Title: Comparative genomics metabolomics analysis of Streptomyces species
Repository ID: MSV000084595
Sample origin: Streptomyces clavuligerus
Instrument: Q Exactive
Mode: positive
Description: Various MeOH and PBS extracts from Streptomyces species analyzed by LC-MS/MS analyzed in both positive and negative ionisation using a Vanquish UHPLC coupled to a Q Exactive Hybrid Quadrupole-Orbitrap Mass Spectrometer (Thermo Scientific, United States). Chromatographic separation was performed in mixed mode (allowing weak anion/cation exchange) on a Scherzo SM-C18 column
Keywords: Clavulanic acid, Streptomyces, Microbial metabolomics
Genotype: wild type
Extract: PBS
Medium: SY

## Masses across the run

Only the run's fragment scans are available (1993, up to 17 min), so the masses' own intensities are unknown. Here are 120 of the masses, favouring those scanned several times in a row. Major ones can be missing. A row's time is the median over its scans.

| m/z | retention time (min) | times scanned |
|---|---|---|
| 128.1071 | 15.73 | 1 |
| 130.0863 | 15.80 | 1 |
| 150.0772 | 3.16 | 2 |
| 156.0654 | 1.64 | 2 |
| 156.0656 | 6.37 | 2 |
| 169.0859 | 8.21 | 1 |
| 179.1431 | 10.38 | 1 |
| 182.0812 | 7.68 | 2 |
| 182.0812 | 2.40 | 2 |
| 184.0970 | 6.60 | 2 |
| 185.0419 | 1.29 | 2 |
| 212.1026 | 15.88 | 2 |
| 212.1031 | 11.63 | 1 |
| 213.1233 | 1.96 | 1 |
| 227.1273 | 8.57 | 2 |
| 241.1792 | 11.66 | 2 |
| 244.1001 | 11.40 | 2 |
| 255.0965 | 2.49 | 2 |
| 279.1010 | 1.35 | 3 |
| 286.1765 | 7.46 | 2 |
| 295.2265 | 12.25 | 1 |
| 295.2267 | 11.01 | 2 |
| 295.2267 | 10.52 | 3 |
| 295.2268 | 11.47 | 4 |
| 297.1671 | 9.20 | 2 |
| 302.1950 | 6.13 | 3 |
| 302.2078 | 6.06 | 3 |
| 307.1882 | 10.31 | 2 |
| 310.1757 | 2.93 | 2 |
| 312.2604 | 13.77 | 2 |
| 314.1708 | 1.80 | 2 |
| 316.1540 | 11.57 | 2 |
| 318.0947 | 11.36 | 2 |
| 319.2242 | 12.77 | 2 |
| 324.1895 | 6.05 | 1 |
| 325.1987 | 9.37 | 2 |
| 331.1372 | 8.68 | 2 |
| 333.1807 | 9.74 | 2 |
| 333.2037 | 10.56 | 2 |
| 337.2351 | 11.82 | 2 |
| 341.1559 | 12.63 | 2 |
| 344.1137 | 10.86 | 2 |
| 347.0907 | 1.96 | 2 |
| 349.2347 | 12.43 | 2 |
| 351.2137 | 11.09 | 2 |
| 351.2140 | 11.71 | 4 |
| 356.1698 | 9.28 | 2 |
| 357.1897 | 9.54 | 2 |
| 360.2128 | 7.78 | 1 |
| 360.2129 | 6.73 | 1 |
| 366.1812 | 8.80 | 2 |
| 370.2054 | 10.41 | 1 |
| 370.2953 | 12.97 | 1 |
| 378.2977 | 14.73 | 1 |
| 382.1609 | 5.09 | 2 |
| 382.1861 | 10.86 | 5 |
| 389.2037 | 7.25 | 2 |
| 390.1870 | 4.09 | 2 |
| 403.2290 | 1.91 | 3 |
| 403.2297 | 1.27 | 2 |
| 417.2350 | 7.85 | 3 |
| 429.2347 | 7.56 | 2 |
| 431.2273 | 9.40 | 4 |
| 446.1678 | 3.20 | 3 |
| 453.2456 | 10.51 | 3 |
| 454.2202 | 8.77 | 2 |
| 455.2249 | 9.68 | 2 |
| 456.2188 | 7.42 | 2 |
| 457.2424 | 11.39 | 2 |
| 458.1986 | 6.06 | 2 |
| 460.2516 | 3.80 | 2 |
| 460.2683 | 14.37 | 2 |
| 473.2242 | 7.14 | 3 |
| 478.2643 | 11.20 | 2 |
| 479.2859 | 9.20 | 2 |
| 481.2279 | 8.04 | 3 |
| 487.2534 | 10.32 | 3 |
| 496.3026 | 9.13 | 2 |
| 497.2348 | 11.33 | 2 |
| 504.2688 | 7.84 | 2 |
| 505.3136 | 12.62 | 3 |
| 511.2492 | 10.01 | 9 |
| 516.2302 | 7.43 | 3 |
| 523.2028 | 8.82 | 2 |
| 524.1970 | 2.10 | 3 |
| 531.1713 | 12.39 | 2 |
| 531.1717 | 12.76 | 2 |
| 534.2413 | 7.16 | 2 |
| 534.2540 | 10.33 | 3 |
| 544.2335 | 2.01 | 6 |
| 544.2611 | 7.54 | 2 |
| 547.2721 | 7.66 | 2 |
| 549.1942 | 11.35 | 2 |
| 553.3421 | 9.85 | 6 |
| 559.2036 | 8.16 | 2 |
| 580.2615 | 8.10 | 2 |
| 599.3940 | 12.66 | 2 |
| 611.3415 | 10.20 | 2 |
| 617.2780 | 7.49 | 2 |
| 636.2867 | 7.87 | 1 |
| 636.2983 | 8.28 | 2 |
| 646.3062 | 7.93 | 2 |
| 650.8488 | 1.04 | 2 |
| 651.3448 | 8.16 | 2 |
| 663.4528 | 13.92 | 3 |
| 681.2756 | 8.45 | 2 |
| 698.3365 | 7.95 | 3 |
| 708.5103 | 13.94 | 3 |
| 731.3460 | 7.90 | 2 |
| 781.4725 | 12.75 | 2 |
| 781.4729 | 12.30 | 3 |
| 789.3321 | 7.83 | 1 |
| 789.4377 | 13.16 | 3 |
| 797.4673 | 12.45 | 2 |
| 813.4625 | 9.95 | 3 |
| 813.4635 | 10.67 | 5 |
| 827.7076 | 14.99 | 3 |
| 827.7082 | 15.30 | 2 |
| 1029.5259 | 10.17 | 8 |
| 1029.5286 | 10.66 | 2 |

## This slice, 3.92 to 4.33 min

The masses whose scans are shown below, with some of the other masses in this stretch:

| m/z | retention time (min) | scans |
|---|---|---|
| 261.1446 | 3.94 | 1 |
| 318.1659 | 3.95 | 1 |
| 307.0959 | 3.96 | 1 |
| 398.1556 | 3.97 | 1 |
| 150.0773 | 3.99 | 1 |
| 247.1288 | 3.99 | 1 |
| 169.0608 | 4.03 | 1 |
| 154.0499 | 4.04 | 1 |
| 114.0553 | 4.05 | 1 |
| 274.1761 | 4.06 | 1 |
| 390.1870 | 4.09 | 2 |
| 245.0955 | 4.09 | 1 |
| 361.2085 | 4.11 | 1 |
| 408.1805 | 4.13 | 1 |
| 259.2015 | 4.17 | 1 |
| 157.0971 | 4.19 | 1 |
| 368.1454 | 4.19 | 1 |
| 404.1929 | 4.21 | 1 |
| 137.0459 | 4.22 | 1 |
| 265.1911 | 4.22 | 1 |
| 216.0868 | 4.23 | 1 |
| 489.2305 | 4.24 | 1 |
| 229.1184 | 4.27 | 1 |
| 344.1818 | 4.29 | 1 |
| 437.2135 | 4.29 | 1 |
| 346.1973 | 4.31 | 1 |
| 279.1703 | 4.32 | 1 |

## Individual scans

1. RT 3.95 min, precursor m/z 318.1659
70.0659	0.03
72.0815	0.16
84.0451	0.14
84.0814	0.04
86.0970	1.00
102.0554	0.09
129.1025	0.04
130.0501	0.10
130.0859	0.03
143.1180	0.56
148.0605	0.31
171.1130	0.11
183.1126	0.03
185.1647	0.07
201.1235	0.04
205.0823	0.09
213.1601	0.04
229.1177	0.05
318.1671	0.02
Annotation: Tentatively Leu-Gly-Glu, CC(C)CC(N)C(=O)NCC(=O)NC(CCC(=O)O)C(=O)O or a related isomer (C13H23N3O6, [M+H]+). Class: Polypeptides.
Peak formulas, by exact mass: m/z 318.1671 C13H24N3O6+ (precursor); m/z 213.1601 C11H21N2O2+ loss of C2H3NO4; m/z 205.0823 C7H13N2O5+ loss of C6H11NO; m/z 201.1235 C9H17N2O3+ loss of C4H7NO3; m/z 185.1647 C10H21N2O+ loss of C3H3NO5; m/z 171.1130 C8H15N2O2+ loss of C5H9NO4; m/z 148.0605 C5H10NO4+ loss of C8H14N2O2; m/z 143.1180 C7H15N2O+ loss of C6H9NO5; m/z 130.0501 C5H8NO3+ loss of C8H16N2O3; m/z 102.0554 C4H8NO2+; m/z 86.0970 C5H12N+; m/z 84.0451 C4H6NO+; m/z 72.0815 C4H10N+

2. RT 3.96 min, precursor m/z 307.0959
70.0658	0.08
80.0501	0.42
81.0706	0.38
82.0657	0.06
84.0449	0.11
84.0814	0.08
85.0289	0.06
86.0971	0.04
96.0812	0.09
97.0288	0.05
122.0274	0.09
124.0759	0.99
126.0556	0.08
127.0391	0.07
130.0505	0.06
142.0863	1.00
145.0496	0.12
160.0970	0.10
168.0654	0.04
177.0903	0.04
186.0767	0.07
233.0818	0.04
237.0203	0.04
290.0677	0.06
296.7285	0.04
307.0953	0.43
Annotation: Ion C11H19N2O6S+, likely [M+H]+ of C11H18N2O6S; structure open.
Peak formulas, by exact mass: m/z 307.0953 C11H19N2O6S+ (precursor); m/z 186.0767 C8H12NO4+ loss of C3H7NO2S; m/z 168.0654 C8H10NO3+ loss of C3H9NO3S; m/z 160.0970 C7H14NO3+ loss of C4H5NO3S; m/z 145.0496 C6H9O4+ loss of C5H10N2O2S; m/z 142.0863 C7H12NO2+ loss of C4H7NO4S; m/z 130.0505 C5H8NO3+ loss of C6H11NO3S; m/z 127.0391 C6H7O3+ loss of C5H12N2O3S; m/z 126.0556 C6H8NO2+ loss of C5H11NO4S; m/z 124.0759 C7H10NO+ loss of C4H9NO5S; m/z 122.0274 C3H8NO2S+ loss of C8H11NO4; m/z 97.0288 C5H5O2+; m/z 96.0812 C6H10N+; m/z 86.0971 C5H12N+; m/z 85.0289 C4H5O2+; m/z 84.0814 C5H10N+; m/z 84.0449 C4H6NO+; m/z 82.0657 C5H8N+; m/z 81.0706 C6H9+; m/z 80.0501 C5H6N+; m/z 70.0658 C4H8N+

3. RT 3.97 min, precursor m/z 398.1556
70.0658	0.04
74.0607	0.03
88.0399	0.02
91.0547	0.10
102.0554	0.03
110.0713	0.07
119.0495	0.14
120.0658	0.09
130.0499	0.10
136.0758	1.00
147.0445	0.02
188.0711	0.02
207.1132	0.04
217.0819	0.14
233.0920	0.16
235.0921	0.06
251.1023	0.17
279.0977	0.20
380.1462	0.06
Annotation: Ion C17H24N3O8+, likely [M+H]+ of C17H23N3O8; structure open.
Structure candidates for C17H23N3O8 [M+H]+, most likely first: Tyr-Asp-Thr, CC(O)C(NC(=O)C(CC(=O)O)NC(=O)C(N)Cc1ccc(O)cc1)C(=O)O: 45%; not listed: 55%
Peak formulas, by exact mass: m/z 380.1462 C17H22N3O7+ loss of H2O; m/z 279.0977 C13H15N2O5+ loss of C4H9NO3; m/z 251.1023 C12H15N2O4+ loss of C5H9NO4; m/z 235.0921 C8H15N2O6+ loss of C9H9NO2; m/z 233.0920 C12H13N2O3+ loss of C5H11NO5; m/z 217.0819 C8H13N2O5+ loss of C9H11NO3; m/z 136.0758 C8H10NO+; m/z 130.0499 C5H8NO3+; m/z 120.0658 C4H10NO3+; m/z 119.0495 C8H7O+; m/z 110.0713 C5H8N3+; m/z 91.0547 C7H7+; m/z 70.0658 C4H8N+

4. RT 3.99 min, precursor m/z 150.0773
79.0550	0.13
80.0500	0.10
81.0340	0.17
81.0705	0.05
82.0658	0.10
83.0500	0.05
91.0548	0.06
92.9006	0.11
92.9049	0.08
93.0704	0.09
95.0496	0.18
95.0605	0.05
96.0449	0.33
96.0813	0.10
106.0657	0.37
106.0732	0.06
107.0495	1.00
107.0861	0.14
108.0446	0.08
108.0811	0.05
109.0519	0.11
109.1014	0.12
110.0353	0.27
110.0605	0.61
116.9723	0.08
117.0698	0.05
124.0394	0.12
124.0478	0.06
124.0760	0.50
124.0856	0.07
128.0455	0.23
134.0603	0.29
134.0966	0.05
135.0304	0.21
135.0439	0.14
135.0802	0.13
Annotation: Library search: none. No formula scored well. Mass differences fit 3 H2O to 96.0449. By mass alone: 110.0605 C6H8NO+, 108.0811 C7H10N+, 108.0446 C6H6NO+, 107.0495 C7H7O+, 96.0813 C6H10N+, 96.0449 C5H6NO+, 95.0496 C6H7O+, 93.0704 C7H9+, 82.0658 C5H8N+, 80.0500 C5H6N+.

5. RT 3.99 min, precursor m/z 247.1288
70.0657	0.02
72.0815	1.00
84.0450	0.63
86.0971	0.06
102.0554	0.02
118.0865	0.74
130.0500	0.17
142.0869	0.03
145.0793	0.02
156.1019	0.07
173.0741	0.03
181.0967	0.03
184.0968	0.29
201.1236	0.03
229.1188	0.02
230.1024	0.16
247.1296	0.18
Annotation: [M+H]+ of C10H18N2O5; best candidate, uncertain: gamma-glutamylvaline, CC(C)C(NC(=O)CCC(N)C(=O)O)C(=O)O. Class: Carboxylic acids and derivatives.
Structure candidates for C10H18N2O5 [M+H]+, most likely first: gamma-glutamylvaline, CC(C)C(NC(=O)CCC(N)C(=O)O)C(=O)O: 62%; 2-amino-5-[[(1S)-1-carboxybutyl]amino]-5-oxopentanoic acid, CCCC(NC(=O)CCC(N)C(=O)O)C(=O)O: 4%; not listed: 34%
Peak formulas, by exact mass: m/z 247.1296 C10H19N2O5+ (precursor); m/z 230.1024 C10H16NO5+ loss of NH3; m/z 184.0968 C9H14NO3+ loss of CH5NO2; m/z 156.1019 C8H14NO2+ loss of C2H5NO3; m/z 130.0500 C5H8NO3+ loss of C5H11NO2; m/z 118.0865 C5H12NO2+ loss of C5H7NO3; m/z 86.0971 C5H12N+ loss of C5H7NO5; m/z 84.0450 C4H6NO+ loss of C6H13NO4; m/z 72.0815 C4H10N+ loss of C6H9NO5

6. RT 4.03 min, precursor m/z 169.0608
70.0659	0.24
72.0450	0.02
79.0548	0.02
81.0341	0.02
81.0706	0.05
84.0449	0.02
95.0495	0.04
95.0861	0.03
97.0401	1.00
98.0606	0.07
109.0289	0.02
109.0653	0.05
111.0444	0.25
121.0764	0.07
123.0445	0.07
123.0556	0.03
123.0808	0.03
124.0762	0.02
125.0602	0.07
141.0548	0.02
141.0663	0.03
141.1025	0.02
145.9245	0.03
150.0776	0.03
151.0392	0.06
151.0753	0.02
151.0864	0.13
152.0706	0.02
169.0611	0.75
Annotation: Ion C7H9N2O3+, likely [M+H]+ of C7H8N2O3; structure open.
Peak formulas, by exact mass: m/z 169.0611 C7H9N2O3+ (precursor); m/z 111.0444 C6H7O2+ loss of CH2N2O; m/z 98.0606 C5H8NO+ loss of C2HNO2; m/z 97.0401 C4H5N2O+ loss of C3H4O2; m/z 95.0495 C6H7O+ loss of CH2N2O2; m/z 81.0706 C6H9+ loss of CN2O3; m/z 70.0659 C4H8N+ loss of C3HNO3

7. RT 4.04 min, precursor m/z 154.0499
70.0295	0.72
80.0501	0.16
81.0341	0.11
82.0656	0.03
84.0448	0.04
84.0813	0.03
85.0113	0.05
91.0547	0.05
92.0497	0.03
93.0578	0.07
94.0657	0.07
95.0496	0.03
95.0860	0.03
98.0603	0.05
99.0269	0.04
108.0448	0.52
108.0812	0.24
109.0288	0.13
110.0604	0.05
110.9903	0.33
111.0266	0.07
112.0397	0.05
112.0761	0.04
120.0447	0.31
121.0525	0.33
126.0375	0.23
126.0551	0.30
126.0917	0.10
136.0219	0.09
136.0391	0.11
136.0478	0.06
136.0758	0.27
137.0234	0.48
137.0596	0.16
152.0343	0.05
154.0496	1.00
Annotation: Ion C7H8NO3+, likely [M+H]+ of C7H7NO3; structure open.
Structure candidates for C7H7NO3 [M+H]+, most likely first: 3-Hydroxyanthranilic acid, Nc1c(O)cccc1C(=O)O: 10%; 3-amino-5-hydroxybenzoic acid, Nc1cc(O)cc(C(=O)O)c1: 5%; 5-hydroxy-6-methylpyridine-3-carboxylic acid, Cc1ncc(C(=O)O)cc1O: 3%; not listed: 82%
Peak formulas, by exact mass: m/z 154.0496 C7H8NO3+ (precursor); m/z 137.0234 C7H5O3+ loss of NH3; m/z 136.0391 C7H6NO2+ loss of H2O; m/z 126.0551 C6H8NO2+ loss of CO; m/z 112.0397 C5H6NO2+ loss of C2H2O; m/z 110.0604 C6H8NO+ loss of CO2; m/z 109.0288 C6H5O2+ loss of CH3NO; m/z 108.0448 C6H6NO+ loss of CH2O2; m/z 98.0603 C5H8NO+ loss of C2O2; m/z 95.0496 C6H7O+ loss of CHNO2; m/z 92.0497 C6H6N+ loss of CH2O3; m/z 84.0448 C4H6NO+ loss of C3H2O2; m/z 81.0341 C5H5O+ loss of C2H3NO2; m/z 80.0501 C5H6N+ loss of C2H2O3; m/z 70.0295 C3H4NO+ loss of C4H4O2

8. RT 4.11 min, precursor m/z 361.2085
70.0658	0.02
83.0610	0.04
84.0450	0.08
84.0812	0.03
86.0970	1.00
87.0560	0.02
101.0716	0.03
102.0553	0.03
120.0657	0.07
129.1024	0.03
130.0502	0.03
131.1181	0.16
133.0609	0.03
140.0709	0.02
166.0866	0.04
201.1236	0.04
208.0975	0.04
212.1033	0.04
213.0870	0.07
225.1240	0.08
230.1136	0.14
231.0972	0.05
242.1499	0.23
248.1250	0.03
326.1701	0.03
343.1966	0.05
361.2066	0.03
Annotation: Ion C15H29N4O6+, likely [M+H]+ of C15H28N4O6; structure open.
Structure candidates for C15H28N4O6 [M+H]+, most likely first: Ile-Gln-Thr, CCC(C)C(N)C(=O)NC(CCC(N)=O)C(=O)NC(C(=O)O)C(C)O: 24%; Leu-Gln-Thr, CC(C)CC(N)C(=O)NC(CCC(N)=O)C(=O)NC(C(=O)O)C(C)O: 7%; not listed: 69%
Peak formulas, by exact mass: m/z 361.2066 C15H29N4O6+ (precursor); m/z 242.1499 C11H20N3O3+ loss of C4H9NO3; m/z 231.0972 C9H15N2O5+ loss of C6H14N2O; m/z 230.1136 C9H16N3O4+ loss of C6H13NO2; m/z 225.1240 C11H17N2O3+ loss of C4H12N2O3; m/z 213.0870 C9H13N2O4+ loss of C6H16N2O2; m/z 212.1033 C9H14N3O3+ loss of C6H15NO3; m/z 201.1236 C9H17N2O3+ loss of C6H12N2O3; m/z 166.0866 C9H12NO2+ loss of C6H17N3O4; m/z 131.1181 C6H15N2O+; m/z 120.0657 C4H10NO3+; m/z 86.0970 C5H12N+; m/z 84.0450 C4H6NO+; m/z 83.0610 C4H7N2+

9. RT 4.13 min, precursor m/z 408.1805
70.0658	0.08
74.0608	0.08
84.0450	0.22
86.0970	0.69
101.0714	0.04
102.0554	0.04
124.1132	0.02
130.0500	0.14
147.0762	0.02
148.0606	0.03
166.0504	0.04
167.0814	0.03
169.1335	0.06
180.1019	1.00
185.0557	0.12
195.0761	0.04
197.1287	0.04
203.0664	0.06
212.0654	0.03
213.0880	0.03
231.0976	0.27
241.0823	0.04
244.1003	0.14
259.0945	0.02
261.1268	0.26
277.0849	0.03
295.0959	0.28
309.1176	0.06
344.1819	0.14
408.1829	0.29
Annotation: Ion C16H30N3O7S+, likely [M+H]+ of C16H29N3O7S; structure open. Class: Polypeptides.
Peak formulas, by exact mass: m/z 408.1829 C16H30N3O7S+ (precursor); m/z 344.1819 C15H26N3O6+ loss of CH4OS; m/z 295.0959 C10H19N2O6S+ loss of C6H11NO; m/z 261.1268 C11H21N2O3S+ loss of C5H9NO4; m/z 244.1003 C11H18NO3S+ loss of C5H12N2O4; m/z 231.0976 C9H15N2O5+ loss of C7H15NO2S; m/z 203.0664 C7H11N2O5+; m/z 197.1287 C10H17N2O2+; m/z 195.0761 C9H11N2O3+; m/z 185.0557 C7H9N2O4+; m/z 180.1019 C10H14NO2+; m/z 169.1335 C9H17N2O+; m/z 130.0500 C5H8NO3+; m/z 86.0970 C5H12N+; m/z 84.0450 C4H6NO+; m/z 74.0608 C3H8NO+; m/z 70.0658 C4H8N+

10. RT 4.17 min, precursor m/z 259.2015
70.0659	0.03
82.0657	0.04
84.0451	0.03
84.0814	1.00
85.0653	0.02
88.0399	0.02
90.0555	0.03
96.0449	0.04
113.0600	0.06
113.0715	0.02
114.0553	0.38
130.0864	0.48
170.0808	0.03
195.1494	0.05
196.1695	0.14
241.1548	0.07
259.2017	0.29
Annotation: Ion C13H27N2O3+, likely [M+H]+ of C13H26N2O3; structure open. Class: Carboxylic acids and derivatives.
Peak formulas, by exact mass: m/z 259.2017 C13H27N2O3+ (precursor); m/z 196.1695 C12H22NO+ loss of CH5NO2; m/z 195.1494 C11H19N2O+; m/z 130.0864 C6H12NO2+ loss of C7H15NO; m/z 114.0553 C5H8NO2+ loss of C8H19NO; m/z 113.0600 C6H9O2+ loss of C7H18N2O; m/z 84.0814 C5H10N+ loss of C8H17NO3; m/z 82.0657 C5H8N+ loss of C8H19NO3

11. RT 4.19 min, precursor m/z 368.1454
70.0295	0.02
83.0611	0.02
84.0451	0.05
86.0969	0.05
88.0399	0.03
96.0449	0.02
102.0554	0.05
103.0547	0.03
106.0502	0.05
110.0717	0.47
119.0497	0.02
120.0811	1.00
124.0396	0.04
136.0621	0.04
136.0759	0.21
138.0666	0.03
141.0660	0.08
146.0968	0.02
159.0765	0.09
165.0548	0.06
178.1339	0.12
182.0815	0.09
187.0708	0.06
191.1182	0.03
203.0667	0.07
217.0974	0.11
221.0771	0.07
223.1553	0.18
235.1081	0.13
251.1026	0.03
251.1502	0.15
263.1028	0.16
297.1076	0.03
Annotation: Likely Phe-Asp-Ser, NC(Cc1ccccc1)C(=O)NC(CC(=O)O)C(=O)NC(CO)C(=O)O or a close isomer (C16H21N3O7, [M+H]+).
Peak formulas, by exact mass: m/z 263.1028 C13H15N2O4+ loss of C3H7NO3; m/z 235.1081 C12H15N2O3+ loss of C4H7NO4; m/z 221.0771 C7H13N2O6+ loss of C9H9NO; m/z 217.0974 C12H13N2O2+ loss of C4H9NO5; m/z 203.0667 C7H11N2O5+ loss of C9H11NO2; m/z 187.0708 C7H11N2O4+ loss of C9H11NO3; m/z 182.0815 C9H12NO3+ loss of C7H10N2O4; m/z 178.1339 C10H16N3+ loss of C6H6O7; m/z 165.0548 C9H9O3+; m/z 159.0765 C6H11N2O3+; m/z 141.0660 C6H9N2O2+; m/z 136.0759 C8H10NO+; m/z 120.0811 C8H10N+; m/z 110.0717 C5H8N3+; m/z 106.0502 C3H8NO3+; m/z 102.0554 C4H8NO2+; m/z 86.0969 C5H12N+; m/z 84.0451 C4H6NO+

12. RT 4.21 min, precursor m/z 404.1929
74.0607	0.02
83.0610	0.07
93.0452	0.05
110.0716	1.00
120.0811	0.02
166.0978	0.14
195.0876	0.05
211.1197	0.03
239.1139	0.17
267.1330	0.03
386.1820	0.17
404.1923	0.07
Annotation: Likely CC(O)C(NC(=O)C(N)Cc1cnc[nH]1)C(=O)NC(Cc1ccccc1)C(=O)O or a close isomer (C19H25N5O5, [M+H]+).
Peak formulas, by exact mass: m/z 404.1923 C19H26N5O5+ (precursor); m/z 386.1820 C19H24N5O4+ loss of H2O; m/z 239.1139 C10H15N4O3+ loss of C9H11NO2; m/z 195.0876 C8H11N4O2+; m/z 166.0978 C8H12N3O+; m/z 110.0716 C5H8N3+; m/z 93.0452 C5H5N2+; m/z 83.0610 C4H7N2+

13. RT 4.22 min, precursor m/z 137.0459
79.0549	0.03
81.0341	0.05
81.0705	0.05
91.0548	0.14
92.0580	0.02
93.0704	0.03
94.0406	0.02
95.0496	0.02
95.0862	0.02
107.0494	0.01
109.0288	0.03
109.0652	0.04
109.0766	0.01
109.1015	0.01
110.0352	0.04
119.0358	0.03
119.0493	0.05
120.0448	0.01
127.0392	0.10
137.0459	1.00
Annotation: Ion C5H5N4O+, likely [M+H]+ of C5H4N4O; structure open.

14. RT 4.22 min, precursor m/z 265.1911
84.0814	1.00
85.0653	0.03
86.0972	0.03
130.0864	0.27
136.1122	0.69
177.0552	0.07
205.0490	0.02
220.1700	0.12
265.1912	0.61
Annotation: Ion formula C15H25N2O2+; adduct and structure open. Class: Carboxylic acids and derivatives.
Peak formulas, by exact mass: m/z 265.1912 C15H25N2O2+ (precursor); m/z 220.1700 C14H22NO+ loss of CH3NO; m/z 136.1122 C9H14N+ loss of C6H11NO2; m/z 130.0864 C6H12NO2+ loss of C9H13N; m/z 84.0814 C5H10N+ loss of C10H15NO2

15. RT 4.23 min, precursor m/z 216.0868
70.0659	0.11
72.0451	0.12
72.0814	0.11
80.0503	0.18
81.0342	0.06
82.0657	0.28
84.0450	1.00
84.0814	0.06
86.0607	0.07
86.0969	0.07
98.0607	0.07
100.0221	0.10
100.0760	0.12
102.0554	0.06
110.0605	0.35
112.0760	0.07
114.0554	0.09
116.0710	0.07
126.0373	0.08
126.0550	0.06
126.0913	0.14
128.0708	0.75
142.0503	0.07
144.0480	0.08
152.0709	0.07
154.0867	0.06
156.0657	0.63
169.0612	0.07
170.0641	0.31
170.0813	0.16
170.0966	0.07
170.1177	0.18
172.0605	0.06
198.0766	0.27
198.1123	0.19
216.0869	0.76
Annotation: Ion C9H14NO5+, likely [M+H]+ of C9H13NO5; structure open.
Peak formulas, by exact mass: m/z 216.0869 C9H14NO5+ (precursor); m/z 198.0766 C9H12NO4+ loss of H2O; m/z 172.0605 C7H10NO4+ loss of C2H4O; m/z 170.0813 C8H12NO3+ loss of CH2O2; m/z 156.0657 C7H10NO3+ loss of C2H4O2; m/z 154.0867 C8H12NO2+ loss of CH2O3; m/z 152.0709 C8H10NO2+ loss of CH2O2 + H2O; m/z 142.0503 C6H8NO3+ loss of C3H6O2; m/z 128.0708 C6H10NO2+ loss of C3H4O3; m/z 126.0913 C7H12NO+ loss of C2H2O4; m/z 126.0550 C6H8NO2+ loss of C3H6O3; m/z 116.0710 C5H10NO2+ loss of C4H4O3; m/z 114.0554 C5H8NO2+ loss of C4H6O3; m/z 112.0760 C6H10NO+ loss of C3H4O4; m/z 110.0605 C6H8NO+ loss of C3H6O4; m/z 102.0554 C4H8NO2+ loss of C5H6O3; m/z 100.0760 C5H10NO+ loss of C4H4O4; m/z 98.0607 C5H8NO+ loss of C4H6O4; m/z 86.0969 C5H12N+ loss of C4H2O5; m/z 86.0607 C4H8NO+ loss of C5H6O4; m/z 84.0814 C5H10N+ loss of C4H4O5; m/z 84.0450 C4H6NO+ loss of C5H8O4; m/z 82.0657 C5H8N+ loss of C4H6O5; m/z 81.0342 C5H5O+ loss of C4H9NO4; m/z 80.0503 C5H6N+ loss of C4H8O5; m/z 72.0814 C4H10N+ loss of C5H4O5; m/z 72.0451 C3H6NO+ loss of C6H8O4; m/z 70.0659 C4H8N+ loss of C5H6O5

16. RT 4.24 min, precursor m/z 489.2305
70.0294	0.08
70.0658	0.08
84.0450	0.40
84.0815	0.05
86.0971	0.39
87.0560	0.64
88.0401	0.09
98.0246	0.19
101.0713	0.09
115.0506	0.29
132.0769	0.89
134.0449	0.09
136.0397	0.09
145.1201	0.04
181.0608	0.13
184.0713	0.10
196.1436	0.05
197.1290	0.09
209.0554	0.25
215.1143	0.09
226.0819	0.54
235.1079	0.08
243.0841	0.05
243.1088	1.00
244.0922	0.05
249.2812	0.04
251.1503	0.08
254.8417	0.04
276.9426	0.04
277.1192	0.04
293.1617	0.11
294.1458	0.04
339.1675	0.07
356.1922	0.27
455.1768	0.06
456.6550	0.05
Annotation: Best ion formula, uncertain: C19H33N6O9+. Another ion of the same compound would help confirm this.
Peak formulas, by exact mass: m/z 356.1922 C14H30NO9+ loss of C5H3N5; m/z 339.1675 C15H23N4O5+ loss of C4H10N2O4; m/z 294.1458 C14H20N3O4+ loss of C5H13N3O5; m/z 293.1617 C14H21N4O3+ loss of C5H12N2O6; m/z 277.1192 C14H17N2O4+; m/z 243.0841 C7H11N6O4+; m/z 235.1079 C12H15N2O3+; m/z 226.0819 C9H12N3O4+; m/z 215.1143 C8H15N4O3+; m/z 209.0554 C9H9N2O4+; m/z 197.1290 C10H17N2O2+; m/z 184.0713 C7H10N3O3+; m/z 181.0608 C8H9N2O3+; m/z 136.0397 C7H6NO2+; m/z 134.0449 C4H8NO4+; m/z 132.0769 C4H10N3O2+; m/z 115.0506 C4H7N2O2+; m/z 101.0713 C4H9N2O+; m/z 98.0246 C4H4NO2+; m/z 88.0401 C3H6NO2+; m/z 87.0560 C3H7N2O+; m/z 86.0971 C5H12N+; m/z 84.0815 C5H10N+; m/z 84.0450 C4H6NO+; m/z 70.0658 C4H8N+; m/z 70.0294 C3H4NO+

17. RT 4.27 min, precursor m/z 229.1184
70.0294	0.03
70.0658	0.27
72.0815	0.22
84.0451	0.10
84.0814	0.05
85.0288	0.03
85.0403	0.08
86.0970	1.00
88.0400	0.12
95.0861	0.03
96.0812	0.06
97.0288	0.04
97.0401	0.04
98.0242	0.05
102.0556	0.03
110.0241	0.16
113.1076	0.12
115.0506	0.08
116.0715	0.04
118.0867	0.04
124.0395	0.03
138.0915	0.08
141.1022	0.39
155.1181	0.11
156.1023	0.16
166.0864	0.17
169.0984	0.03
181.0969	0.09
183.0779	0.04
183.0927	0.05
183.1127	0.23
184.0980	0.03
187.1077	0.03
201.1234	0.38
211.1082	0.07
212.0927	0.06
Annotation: Ion formula C10H17N2O4+; adduct and structure open. Possibly formed in the source.
Peak formulas, by exact mass: m/z 212.0927 C10H14NO4+ loss of NH3; m/z 211.1082 C10H15N2O3+ loss of H2O; m/z 201.1234 C9H17N2O3+ loss of CO; m/z 183.1127 C9H15N2O2+ loss of CH2O2; m/z 181.0969 C9H13N2O2+ loss of CH4O2; m/z 166.0864 C9H12NO2+ loss of CH5NO2; m/z 156.1023 C8H14NO2+ loss of C2H3NO2; m/z 155.1181 C8H15N2O+ loss of C2H2O3; m/z 141.1022 C7H13N2O+ loss of C3H4O3; m/z 138.0915 C8H12NO+ loss of C2H5NO3; m/z 115.0506 C4H7N2O2+ loss of C6H10O2; m/z 113.1076 C6H13N2+ loss of C4H4O4; m/z 110.0241 C5H4NO2+ loss of C5H13NO2; m/z 98.0242 C4H4NO2+ loss of C6H13NO2; m/z 97.0401 C4H5N2O+ loss of C6H12O3; m/z 96.0812 C6H10N+ loss of C4H7NO4; m/z 88.0400 C3H6NO2+ loss of C7H11NO2; m/z 86.0970 C5H12N+ loss of C5H5NO4; m/z 85.0403 C3H5N2O+ loss of C7H12O3; m/z 84.0814 C5H10N+ loss of C5H7NO4; m/z 84.0451 C4H6NO+ loss of C6H11NO3; m/z 72.0815 C4H10N+ loss of C6H7NO4; m/z 70.0658 C4H8N+ loss of C6H9NO4

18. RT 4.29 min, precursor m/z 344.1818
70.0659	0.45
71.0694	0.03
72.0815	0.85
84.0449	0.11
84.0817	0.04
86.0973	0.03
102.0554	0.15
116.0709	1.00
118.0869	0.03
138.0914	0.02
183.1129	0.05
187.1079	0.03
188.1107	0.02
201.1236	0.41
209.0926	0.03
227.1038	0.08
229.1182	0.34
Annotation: Ion C15H26N3O6+, likely [M+H]+ of C15H25N3O6; structure open. Class: Carboxylic acids and derivatives.
Structure candidates for C15H25N3O6 [M+H]+, most likely first: Val-Glu-Pro, CC(C)C(N)C(=O)NC(CCC(=O)O)C(=O)N1CCCC1C(=O)O: 38%; Glu-Val-Pro, CC(C)C(NC(=O)C(N)CCC(=O)O)C(=O)N1CCCC1C(=O)O: 11%; not listed: 51%
Peak formulas, by exact mass: m/z 229.1182 C10H17N2O4+ loss of C5H9NO2; m/z 227.1038 C10H15N2O4+ loss of C5H11NO2; m/z 201.1236 C9H17N2O3+ loss of C6H9NO3; m/z 183.1129 C9H15N2O2+ loss of C6H11NO4; m/z 116.0709 C5H10NO2+; m/z 102.0554 C4H8NO2+; m/z 84.0449 C4H6NO+; m/z 72.0815 C4H10N+; m/z 70.0659 C4H8N+

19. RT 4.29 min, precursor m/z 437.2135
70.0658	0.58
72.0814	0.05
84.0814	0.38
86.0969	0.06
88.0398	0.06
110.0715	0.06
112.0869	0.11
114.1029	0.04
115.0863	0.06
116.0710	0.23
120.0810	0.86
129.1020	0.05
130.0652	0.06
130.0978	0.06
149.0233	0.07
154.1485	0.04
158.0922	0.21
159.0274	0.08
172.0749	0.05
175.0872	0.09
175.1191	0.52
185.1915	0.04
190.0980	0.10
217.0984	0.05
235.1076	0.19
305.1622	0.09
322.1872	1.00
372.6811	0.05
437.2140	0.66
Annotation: Tentatively Asp-Phe-Arg, NC(N)=NCCCC(NC(=O)C(Cc1ccccc1)NC(=O)C(N)CC(=O)O)C(=O)O or a related isomer (C19H28N6O6, [M+H]+). Class: Polypeptides.
Peak formulas, by exact mass: m/z 437.2140 C19H29N6O6+ (precursor); m/z 322.1872 C15H24N5O3+ loss of C4H5NO3; m/z 305.1622 C15H21N4O3+ loss of C4H8N2O3; m/z 235.1076 C12H15N2O3+; m/z 217.0984 C12H13N2O2+; m/z 190.0980 C10H12N3O+; m/z 175.1191 C6H15N4O2+; m/z 175.0872 C10H11N2O+; m/z 158.0922 C6H12N3O2+; m/z 149.0233 C8H5O3+; m/z 130.0978 C5H12N3O+; m/z 130.0652 C9H8N+; m/z 129.1020 C6H13N2O+; m/z 120.0810 C8H10N+; m/z 116.0710 C5H10NO2+; m/z 115.0863 C5H11N2O+; m/z 114.1029 C5H12N3+; m/z 112.0869 C5H10N3+; m/z 110.0715 C5H8N3+; m/z 88.0398 C3H6NO2+; m/z 86.0969 C5H12N+; m/z 84.0814 C5H10N+; m/z 72.0814 C4H10N+; m/z 70.0658 C4H8N+

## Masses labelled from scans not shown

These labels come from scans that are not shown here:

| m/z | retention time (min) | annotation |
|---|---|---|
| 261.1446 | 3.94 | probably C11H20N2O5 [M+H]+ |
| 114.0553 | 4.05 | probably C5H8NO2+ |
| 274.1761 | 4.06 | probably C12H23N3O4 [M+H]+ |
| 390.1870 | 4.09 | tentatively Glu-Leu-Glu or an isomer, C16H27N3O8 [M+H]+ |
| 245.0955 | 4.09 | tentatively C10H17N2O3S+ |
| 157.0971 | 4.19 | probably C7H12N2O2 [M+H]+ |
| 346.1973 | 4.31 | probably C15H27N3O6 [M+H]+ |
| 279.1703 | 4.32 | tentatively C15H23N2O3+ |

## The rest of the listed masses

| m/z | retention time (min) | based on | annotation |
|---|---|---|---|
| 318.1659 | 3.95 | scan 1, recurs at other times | tentatively Leu-Gly-Glu or an isomer, C13H23N3O6 [M+H]+ (perhaps background, or a peak's tail) |
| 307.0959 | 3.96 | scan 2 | probably C11H18N2O6S [M+H]+ |
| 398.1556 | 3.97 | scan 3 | probably C17H23N3O8 [M+H]+ |
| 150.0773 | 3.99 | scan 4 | unassigned |
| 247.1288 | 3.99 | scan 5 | tentatively gamma-glutamylvaline, C10H18N2O5 [M+H]+ |
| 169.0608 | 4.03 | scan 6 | probably C7H8N2O3 [M+H]+ |
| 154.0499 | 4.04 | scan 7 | probably C7H7NO3 [M+H]+ |
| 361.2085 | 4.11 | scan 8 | probably C15H28N4O6 [M+H]+ |
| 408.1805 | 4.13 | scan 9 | probably C16H29N3O7S [M+H]+ |
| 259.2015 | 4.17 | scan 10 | probably C13H26N2O3 [M+H]+ |
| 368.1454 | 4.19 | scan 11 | likely Phe-Asp-Ser or an isomer, C16H21N3O7 [M+H]+ |
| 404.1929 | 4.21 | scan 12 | likely CC(O)C(NC(=O)C(N)Cc1cnc[nH]1)C(=O)NC(Cc1ccccc1)C(=O)O or an isomer, C19H25N5O5 [M+H]+ |
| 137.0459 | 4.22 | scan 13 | probably C5H4N4O [M+H]+ |
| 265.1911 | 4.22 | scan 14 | C15H25N2O2+ |
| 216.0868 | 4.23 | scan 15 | probably C9H13NO5 [M+H]+ |
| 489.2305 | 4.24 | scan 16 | tentatively C19H33N6O9+ |
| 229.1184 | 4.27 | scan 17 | C10H17N2O4+ |
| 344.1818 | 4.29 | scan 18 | probably C15H25N3O6 [M+H]+ |
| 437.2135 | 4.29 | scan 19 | tentatively Asp-Phe-Arg or an isomer, C19H28N6O6 [M+H]+ |